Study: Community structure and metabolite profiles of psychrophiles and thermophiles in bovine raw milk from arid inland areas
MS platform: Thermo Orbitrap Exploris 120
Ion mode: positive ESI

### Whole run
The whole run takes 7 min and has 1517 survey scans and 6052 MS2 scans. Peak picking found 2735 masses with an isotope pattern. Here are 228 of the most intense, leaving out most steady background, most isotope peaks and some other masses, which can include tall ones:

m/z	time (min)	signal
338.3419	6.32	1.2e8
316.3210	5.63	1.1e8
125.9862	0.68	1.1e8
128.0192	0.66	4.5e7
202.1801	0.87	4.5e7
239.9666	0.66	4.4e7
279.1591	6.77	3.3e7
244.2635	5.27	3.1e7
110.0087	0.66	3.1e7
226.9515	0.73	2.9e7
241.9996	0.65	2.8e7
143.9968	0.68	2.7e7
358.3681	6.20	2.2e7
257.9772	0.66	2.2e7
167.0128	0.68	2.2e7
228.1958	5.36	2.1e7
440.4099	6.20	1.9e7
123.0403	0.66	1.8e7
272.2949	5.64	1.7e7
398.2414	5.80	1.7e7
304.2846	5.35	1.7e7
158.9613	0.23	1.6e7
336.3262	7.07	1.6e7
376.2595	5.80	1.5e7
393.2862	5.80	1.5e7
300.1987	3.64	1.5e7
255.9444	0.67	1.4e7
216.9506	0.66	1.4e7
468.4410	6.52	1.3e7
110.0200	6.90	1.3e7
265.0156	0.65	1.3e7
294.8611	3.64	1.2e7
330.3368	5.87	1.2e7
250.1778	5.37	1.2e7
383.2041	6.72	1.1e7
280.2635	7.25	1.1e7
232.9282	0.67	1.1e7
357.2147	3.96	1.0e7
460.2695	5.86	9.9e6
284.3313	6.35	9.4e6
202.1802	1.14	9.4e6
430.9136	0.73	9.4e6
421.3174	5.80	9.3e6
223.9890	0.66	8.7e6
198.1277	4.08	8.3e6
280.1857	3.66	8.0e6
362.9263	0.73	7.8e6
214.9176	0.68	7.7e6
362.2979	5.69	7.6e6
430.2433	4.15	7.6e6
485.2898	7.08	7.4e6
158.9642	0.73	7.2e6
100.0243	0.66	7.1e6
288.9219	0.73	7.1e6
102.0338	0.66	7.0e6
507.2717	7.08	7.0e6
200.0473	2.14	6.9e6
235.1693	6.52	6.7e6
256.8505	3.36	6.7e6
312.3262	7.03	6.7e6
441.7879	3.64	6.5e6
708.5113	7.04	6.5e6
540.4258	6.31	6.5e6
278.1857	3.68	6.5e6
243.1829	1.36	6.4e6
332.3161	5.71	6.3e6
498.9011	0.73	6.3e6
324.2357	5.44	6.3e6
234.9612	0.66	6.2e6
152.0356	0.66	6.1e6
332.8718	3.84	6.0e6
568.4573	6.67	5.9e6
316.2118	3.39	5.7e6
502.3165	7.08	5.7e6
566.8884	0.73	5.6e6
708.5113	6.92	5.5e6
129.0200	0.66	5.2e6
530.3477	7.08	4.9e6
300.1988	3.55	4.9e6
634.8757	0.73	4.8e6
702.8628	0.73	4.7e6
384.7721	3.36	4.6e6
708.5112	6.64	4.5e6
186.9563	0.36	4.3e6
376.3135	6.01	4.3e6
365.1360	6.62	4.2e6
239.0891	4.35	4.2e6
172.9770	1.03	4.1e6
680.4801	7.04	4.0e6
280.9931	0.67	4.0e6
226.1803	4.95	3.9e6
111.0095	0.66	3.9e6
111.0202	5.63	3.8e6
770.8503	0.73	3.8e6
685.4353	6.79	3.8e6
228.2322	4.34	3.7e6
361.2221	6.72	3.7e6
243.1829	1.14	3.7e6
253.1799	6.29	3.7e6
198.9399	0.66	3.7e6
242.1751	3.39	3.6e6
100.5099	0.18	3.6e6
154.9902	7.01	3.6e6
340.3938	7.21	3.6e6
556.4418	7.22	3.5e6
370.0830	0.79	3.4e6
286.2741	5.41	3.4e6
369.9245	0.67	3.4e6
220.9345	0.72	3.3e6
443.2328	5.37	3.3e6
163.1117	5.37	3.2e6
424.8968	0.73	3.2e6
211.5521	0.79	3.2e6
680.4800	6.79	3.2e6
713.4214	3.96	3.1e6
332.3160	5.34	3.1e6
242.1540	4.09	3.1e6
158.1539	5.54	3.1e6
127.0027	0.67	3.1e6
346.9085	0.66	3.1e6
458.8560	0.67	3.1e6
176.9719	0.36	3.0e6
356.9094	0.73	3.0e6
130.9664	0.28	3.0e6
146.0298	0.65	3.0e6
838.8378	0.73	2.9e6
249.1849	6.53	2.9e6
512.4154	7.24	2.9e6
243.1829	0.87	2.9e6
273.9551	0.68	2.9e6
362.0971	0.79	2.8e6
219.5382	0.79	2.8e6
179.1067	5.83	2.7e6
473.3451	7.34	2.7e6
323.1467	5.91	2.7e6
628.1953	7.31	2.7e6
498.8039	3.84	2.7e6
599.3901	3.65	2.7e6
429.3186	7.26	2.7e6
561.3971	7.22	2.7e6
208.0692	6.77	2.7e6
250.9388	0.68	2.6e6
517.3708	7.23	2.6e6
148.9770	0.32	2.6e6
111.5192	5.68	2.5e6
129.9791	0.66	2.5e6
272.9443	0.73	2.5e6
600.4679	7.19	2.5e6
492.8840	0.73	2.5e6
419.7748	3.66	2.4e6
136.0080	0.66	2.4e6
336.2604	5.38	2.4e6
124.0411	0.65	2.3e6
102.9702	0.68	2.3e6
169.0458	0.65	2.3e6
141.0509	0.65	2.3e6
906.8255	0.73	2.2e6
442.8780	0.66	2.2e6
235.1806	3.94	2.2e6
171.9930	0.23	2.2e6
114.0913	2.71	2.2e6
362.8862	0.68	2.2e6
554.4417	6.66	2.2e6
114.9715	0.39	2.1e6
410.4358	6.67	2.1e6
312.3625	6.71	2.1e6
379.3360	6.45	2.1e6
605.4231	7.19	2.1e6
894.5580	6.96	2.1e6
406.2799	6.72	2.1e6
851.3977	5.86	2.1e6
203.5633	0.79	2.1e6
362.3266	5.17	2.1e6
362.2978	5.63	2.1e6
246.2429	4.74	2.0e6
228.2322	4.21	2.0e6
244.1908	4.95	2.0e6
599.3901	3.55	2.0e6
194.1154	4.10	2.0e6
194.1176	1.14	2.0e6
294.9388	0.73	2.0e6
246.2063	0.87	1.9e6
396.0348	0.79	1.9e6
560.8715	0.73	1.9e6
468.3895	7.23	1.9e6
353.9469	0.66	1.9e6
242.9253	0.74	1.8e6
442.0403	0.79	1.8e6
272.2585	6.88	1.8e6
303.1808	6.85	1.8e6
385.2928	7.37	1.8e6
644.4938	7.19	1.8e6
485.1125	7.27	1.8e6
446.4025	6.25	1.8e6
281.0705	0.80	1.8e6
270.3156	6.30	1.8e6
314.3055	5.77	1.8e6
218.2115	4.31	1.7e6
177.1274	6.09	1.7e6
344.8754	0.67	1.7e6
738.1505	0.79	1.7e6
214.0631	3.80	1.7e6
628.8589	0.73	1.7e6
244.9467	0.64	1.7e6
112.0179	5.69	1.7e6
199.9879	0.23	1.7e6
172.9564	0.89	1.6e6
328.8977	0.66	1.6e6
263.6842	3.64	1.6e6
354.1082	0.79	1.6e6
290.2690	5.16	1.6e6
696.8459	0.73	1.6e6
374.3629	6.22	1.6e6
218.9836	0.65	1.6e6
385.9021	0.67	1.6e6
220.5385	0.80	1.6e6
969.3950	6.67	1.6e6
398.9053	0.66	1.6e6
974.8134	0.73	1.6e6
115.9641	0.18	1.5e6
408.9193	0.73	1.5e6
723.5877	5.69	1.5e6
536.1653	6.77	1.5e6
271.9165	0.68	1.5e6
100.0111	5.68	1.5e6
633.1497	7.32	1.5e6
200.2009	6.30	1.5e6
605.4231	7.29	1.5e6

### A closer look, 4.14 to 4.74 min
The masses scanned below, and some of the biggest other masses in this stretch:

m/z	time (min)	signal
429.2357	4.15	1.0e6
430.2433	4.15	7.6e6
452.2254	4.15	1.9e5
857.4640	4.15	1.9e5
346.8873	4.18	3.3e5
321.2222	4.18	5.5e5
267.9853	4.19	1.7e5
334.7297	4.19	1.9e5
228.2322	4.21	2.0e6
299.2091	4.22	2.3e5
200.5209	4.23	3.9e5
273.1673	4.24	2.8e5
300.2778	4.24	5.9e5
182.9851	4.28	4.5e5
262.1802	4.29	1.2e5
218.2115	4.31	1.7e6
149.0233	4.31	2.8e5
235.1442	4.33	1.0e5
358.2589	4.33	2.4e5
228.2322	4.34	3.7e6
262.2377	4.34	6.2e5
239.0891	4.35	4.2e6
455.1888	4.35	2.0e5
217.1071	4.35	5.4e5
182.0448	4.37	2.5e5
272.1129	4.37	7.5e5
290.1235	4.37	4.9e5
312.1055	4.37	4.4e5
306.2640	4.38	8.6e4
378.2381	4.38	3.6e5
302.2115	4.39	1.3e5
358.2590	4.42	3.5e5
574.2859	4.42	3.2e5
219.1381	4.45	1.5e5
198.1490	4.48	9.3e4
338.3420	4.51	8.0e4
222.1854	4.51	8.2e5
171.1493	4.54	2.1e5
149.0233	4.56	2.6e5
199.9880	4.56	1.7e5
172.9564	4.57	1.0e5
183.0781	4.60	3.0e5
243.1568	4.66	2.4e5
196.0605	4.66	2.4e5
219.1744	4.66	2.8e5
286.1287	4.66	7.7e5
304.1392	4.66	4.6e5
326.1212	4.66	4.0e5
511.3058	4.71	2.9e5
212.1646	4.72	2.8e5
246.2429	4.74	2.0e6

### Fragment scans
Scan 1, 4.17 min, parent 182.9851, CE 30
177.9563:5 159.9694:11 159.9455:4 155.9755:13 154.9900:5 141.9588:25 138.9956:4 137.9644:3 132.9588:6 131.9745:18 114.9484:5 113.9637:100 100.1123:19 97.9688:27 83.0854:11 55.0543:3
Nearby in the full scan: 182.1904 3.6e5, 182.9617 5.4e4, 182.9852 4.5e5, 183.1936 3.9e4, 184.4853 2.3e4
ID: Likely inorganic or metal-containing ion. (p = 0.80) The spectrum may be mixed.

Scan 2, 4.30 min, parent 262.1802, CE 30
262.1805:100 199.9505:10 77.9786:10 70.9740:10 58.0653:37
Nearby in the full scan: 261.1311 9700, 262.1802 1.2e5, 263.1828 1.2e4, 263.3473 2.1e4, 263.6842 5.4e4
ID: Ion formula C16H24NO2+; adduct and structure open. (p = 0.92).
Peak assignments: 58.0653 = C3H8N+; 262.1805 = precursor

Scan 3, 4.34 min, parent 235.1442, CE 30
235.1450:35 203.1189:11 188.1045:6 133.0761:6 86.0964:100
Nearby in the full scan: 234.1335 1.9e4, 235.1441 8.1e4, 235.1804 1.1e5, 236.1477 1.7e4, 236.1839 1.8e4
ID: Ion formula C13H19N2O2+; adduct and structure open. (p = 0.96).
Peak assignments: 86.0964 = C5H12N+; 133.0761 = C8H9N2+; 203.1189 = C12H15N2O+; 235.1450 = precursor

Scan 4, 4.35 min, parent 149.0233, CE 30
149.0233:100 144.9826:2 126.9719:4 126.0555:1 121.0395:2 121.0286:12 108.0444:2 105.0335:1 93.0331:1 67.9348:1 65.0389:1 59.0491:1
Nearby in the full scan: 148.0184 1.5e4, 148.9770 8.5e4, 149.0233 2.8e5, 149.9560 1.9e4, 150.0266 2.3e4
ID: Ion formula C8H5O3+; adduct and structure open. (p = 1.00).
Peak assignments: 65.0389 = C5H5+; 93.0331 = C6H5O+; 105.0335 = C7H5O+; 121.0286 = C7H5O2+; 149.0233 = precursor

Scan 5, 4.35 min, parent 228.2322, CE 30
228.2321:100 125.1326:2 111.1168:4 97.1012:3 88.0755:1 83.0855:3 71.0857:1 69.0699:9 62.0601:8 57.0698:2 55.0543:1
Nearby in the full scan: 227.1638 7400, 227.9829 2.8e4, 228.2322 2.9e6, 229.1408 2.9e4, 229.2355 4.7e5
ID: Likely formula C14H29NO ([M+H]+, ion C14H30NO+). (p = 0.98).
Peak assignments: 55.0543 = C4H7+; 57.0698 = C4H9+; 62.0601 = C2H8NO+; 69.0699 = C5H9+; 71.0857 = C5H11+; 83.0855 = C6H11+; 88.0755 = C4H10NO+; 97.1012 = C7H13+; 111.1168 = C8H15+; 125.1326 = C9H17+; 228.2321 = precursor

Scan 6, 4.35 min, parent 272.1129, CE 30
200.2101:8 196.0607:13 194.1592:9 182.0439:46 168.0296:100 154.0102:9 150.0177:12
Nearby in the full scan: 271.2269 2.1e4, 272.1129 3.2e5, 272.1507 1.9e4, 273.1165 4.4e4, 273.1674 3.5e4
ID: Likely formula C12H17NO6 ([M+H]+, ion C12H18NO6+). (p = 0.90).
Peak assignments: 168.0296 = C7H6NO4+; 182.0439 = C8H8NO4+; 196.0607 = C9H10NO4+

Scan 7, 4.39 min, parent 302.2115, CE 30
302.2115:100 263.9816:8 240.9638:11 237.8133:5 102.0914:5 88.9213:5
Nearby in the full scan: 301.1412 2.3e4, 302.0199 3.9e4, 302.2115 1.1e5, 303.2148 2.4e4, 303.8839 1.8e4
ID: Ion formula probably C19H28NO2+.

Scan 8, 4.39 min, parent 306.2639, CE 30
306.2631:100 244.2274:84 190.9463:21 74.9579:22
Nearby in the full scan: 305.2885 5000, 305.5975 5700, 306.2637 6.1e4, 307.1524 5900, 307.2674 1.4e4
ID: Ion formula probably C16H36NO4+. (p = 0.71).
Structure candidates for C16H35NO4 [M+H]+, most likely first: 0.10 OCCCCCCCCCCN(CCO)CCOCCO (in silico); 0.05 2-[2-[2-(2-hydroxyethoxy)ethyl-octylamino]ethoxy]ethanol, CCCCCCCCN(CCOCCO)CCOCCO; 0.85 not listed
Peak assignments: 244.2274 = C14H30NO2+; 306.2631 = precursor

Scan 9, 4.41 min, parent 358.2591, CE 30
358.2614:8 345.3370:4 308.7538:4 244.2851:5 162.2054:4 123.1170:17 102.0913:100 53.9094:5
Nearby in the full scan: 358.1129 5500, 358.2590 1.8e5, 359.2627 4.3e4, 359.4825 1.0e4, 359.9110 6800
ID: Likely formula C19H35NO5 ([M+H]+, ion C19H36NO5+). This scan alone may not settle the call. (p = 0.88).
Structure candidates for C19H35NO5 [M+H]+, most likely first: 0.15 CCC(CC)(C(=O)OC)C(=O)OCCN1C(C)(C)CC(O)CC1(C)C; 0.12 CCCCOC(=O)CCC(=O)OCCN1C(C)(C)CC(O)CC1(C)C (in silico); 0.73 not listed
Peak assignments: 102.0913 = C5H12NO+; 123.1170 = C9H15+; 358.2614 = precursor

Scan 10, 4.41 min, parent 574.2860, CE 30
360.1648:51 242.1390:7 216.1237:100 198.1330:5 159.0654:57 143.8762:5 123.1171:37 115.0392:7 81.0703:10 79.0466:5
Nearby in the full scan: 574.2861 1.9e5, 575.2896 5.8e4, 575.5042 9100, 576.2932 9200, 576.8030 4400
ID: Ion formula probably C27H44NO12+. (p = 0.78).
Peak assignments: 81.0703 = C6H9+; 115.0392 = C5H7O3+; 123.1171 = C9H15+; 159.0654 = C7H11O4+; 216.1237 = C10H18NO4+; 242.1390 = C12H20NO4+; 360.1648 = C16H26NO8+

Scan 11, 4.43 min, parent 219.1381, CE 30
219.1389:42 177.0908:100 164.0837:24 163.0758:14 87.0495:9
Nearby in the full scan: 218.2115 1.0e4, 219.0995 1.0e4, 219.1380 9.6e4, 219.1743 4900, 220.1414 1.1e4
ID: Ion formula C14H19O2+; adduct and structure open. (p = 0.99).
Structure candidates for C14H18O2 [M+H]+, most likely first: 0.24 2,2,7,7-tetramethyl-3,6-dihydrofuro[3,2-g][1]benzofuran, CC1(C)Cc2ccc3c(c2O1)OC(C)(C)C3; 0.17 2,2-dimethyl-7-(2-methylprop-2-enoxy)-3H-1-benzofuran, C=C(C)COc1cccc2c1OC(C)(C)C2; 0.59 not listed
Peak assignments: 163.0758 = C10H11O2+; 164.0837 = C10H12O2+•; 177.0908 = C11H13O2+; 219.1389 = precursor

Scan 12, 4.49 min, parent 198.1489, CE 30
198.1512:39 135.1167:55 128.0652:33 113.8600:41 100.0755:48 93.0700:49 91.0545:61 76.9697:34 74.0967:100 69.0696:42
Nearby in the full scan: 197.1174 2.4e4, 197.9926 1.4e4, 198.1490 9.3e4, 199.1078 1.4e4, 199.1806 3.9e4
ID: Ion formula C11H20NO2+; adduct and structure open. This scan alone may not settle the call. (p = 0.94).
Peak assignments: 69.0696 = C5H9+; 74.0967 = C4H12N+; 91.0545 = C7H7+; 93.0700 = C7H9+; 100.0755 = C5H10NO+; 135.1167 = C10H15+; 198.1512 = precursor

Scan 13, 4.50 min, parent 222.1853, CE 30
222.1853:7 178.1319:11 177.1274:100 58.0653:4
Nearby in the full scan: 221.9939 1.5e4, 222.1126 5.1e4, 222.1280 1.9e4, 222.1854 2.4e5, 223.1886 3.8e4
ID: Ion formula C14H24NO+; adduct and structure open. (p = 1.00).
Peak assignments: 58.0653 = C3H8N+; 177.1274 = C12H17O+; 222.1853 = precursor

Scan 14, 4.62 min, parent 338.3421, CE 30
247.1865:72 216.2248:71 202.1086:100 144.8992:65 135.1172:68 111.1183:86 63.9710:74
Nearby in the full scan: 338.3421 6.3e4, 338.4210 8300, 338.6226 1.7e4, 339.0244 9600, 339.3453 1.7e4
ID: Ion formula C22H44NO+; adduct and structure open. This scan alone may not settle the call. Much of the strong signal is not assigned to this ion.

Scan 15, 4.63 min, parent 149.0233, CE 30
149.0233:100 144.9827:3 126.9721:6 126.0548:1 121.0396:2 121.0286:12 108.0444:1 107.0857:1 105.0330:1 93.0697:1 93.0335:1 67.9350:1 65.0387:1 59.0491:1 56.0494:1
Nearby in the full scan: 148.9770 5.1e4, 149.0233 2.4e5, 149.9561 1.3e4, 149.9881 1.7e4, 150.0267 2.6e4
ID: Ion formula C8H5O3+; adduct and structure open.

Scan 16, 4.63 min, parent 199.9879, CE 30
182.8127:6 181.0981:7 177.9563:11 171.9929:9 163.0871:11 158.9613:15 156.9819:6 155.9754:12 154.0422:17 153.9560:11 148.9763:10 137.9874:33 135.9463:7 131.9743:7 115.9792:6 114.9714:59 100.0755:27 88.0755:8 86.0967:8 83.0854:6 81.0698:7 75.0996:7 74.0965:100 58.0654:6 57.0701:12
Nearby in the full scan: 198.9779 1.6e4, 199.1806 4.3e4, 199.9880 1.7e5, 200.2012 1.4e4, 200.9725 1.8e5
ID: Likely iron adduct ion: FeC5H8N2O3+. (p = 0.95)

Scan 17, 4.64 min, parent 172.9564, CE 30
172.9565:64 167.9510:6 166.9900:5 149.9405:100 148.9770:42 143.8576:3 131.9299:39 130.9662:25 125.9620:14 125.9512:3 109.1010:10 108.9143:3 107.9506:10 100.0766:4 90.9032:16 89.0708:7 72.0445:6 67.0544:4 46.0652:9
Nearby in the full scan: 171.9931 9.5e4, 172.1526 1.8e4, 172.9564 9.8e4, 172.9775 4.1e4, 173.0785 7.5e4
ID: Likely inorganic or metal-containing ion. (p = 0.80) The spectrum may be mixed.

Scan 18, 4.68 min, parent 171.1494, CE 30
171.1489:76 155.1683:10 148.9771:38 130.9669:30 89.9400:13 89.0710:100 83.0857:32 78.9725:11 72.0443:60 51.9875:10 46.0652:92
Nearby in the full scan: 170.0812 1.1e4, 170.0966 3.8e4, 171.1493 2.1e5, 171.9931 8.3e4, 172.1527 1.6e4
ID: [M+H]+ of C9H18N2O, probably 3-Cyclohexyl-1,1-dimethylurea, CN(C)C(=O)NC1CCCCC1. (p = 0.87). Likely class: Organic carbonic acids and derivatives.
Structure candidates for C9H18N2O [M+H]+, most likely first: 0.87 3-Cyclohexyl-1,1-dimethylurea, CN(C)C(=O)NC1CCCCC1; 0.13 not listed
Peak assignments: 46.0652 = C2H8N+; 72.0443 = C3H6NO+; 83.0857 = C6H11+ from *C1CCCCC1; 89.0710 = C3H9N2O+; 171.1489 = precursor

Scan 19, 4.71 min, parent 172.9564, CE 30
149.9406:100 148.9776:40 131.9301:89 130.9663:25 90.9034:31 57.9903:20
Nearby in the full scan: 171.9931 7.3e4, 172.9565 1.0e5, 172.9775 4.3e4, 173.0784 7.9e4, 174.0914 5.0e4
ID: Likely inorganic or metal-containing ion. (p = 0.80) The spectrum may be mixed.

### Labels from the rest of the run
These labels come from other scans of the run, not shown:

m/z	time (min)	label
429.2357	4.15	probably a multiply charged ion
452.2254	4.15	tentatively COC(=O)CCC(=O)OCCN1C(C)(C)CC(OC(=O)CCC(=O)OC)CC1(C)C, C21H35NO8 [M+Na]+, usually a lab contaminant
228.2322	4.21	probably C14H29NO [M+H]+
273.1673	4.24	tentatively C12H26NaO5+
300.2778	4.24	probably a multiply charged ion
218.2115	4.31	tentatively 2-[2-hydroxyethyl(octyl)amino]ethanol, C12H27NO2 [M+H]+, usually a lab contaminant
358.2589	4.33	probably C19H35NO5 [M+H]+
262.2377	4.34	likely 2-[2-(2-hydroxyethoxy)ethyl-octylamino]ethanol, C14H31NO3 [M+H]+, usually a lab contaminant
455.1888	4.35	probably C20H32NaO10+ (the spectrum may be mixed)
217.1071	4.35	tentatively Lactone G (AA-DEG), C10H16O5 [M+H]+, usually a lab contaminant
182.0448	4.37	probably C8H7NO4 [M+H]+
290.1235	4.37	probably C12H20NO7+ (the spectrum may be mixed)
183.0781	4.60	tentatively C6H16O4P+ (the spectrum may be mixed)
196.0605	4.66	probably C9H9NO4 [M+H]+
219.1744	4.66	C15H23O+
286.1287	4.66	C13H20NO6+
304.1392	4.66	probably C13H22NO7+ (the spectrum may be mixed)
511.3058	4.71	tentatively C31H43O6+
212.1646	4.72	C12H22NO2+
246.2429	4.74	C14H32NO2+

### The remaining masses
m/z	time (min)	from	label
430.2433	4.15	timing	probably [M+H]+ of the molecule that gives 452.2254 (C21H35NO8), usually a lab contaminant
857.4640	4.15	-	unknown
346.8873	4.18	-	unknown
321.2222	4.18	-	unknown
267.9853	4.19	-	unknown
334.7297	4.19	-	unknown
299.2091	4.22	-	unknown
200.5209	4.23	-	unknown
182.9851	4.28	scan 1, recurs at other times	probably an inorganic or metal-containing ion (perhaps background, or a peak's tail)
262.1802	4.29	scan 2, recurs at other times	C16H24NO2+ (perhaps background, or a peak's tail)
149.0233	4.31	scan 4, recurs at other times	C8H5O3+ (perhaps background, or a peak's tail)
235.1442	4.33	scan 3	C13H19N2O2+
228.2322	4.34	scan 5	probably C14H29NO [M+H]+
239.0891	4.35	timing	probably [M+Na]+ of the molecule that gives 217.1071 (tentatively Lactone G (AA-DEG)), usually a lab contaminant
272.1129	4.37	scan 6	probably C12H17NO6 [M+H]+
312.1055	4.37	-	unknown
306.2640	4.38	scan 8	tentatively C16H36NO4+
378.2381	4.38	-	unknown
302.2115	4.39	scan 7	tentatively C19H28NO2+
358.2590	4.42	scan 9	probably C19H35NO5 [M+H]+
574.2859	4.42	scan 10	tentatively C27H44NO12+
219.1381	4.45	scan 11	C14H19O2+
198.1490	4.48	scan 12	probably C11H20NO2+
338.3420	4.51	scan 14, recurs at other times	probably C22H44NO+ (the spectrum may be mixed) (perhaps background, or a peak's tail)
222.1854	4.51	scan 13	C14H24NO+
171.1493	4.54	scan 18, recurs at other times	likely 3-Cyclohexyl-1,1-dimethylurea, C9H18N2O [M+H]+ (perhaps background, or a peak's tail)
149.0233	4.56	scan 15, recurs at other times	probably C8H5O3+ (perhaps background, or a peak's tail)
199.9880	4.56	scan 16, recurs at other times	probably an iron adduct ion (perhaps background, or a peak's tail)
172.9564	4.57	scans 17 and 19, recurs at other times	probably an inorganic or metal-containing ion (perhaps background, or a peak's tail)
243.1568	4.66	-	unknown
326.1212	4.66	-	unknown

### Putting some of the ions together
- At 4.15 min, 2 masses probably come from one molecule, tentatively COC(=O)CCC(=O)OCCN1C(C)(C)CC(OC(=O)CCC(=O)OC)CC1(C)C (C21H35NO8), usually a lab contaminant: 452.2254 [M+Na]+ and 430.2433 [M+H]+.
- At 4.35 min, 2 masses probably come from one molecule, tentatively Lactone G (AA-DEG) (C10H16O5), usually a lab contaminant: 217.1071 [M+H]+ and 239.0891 [M+Na]+.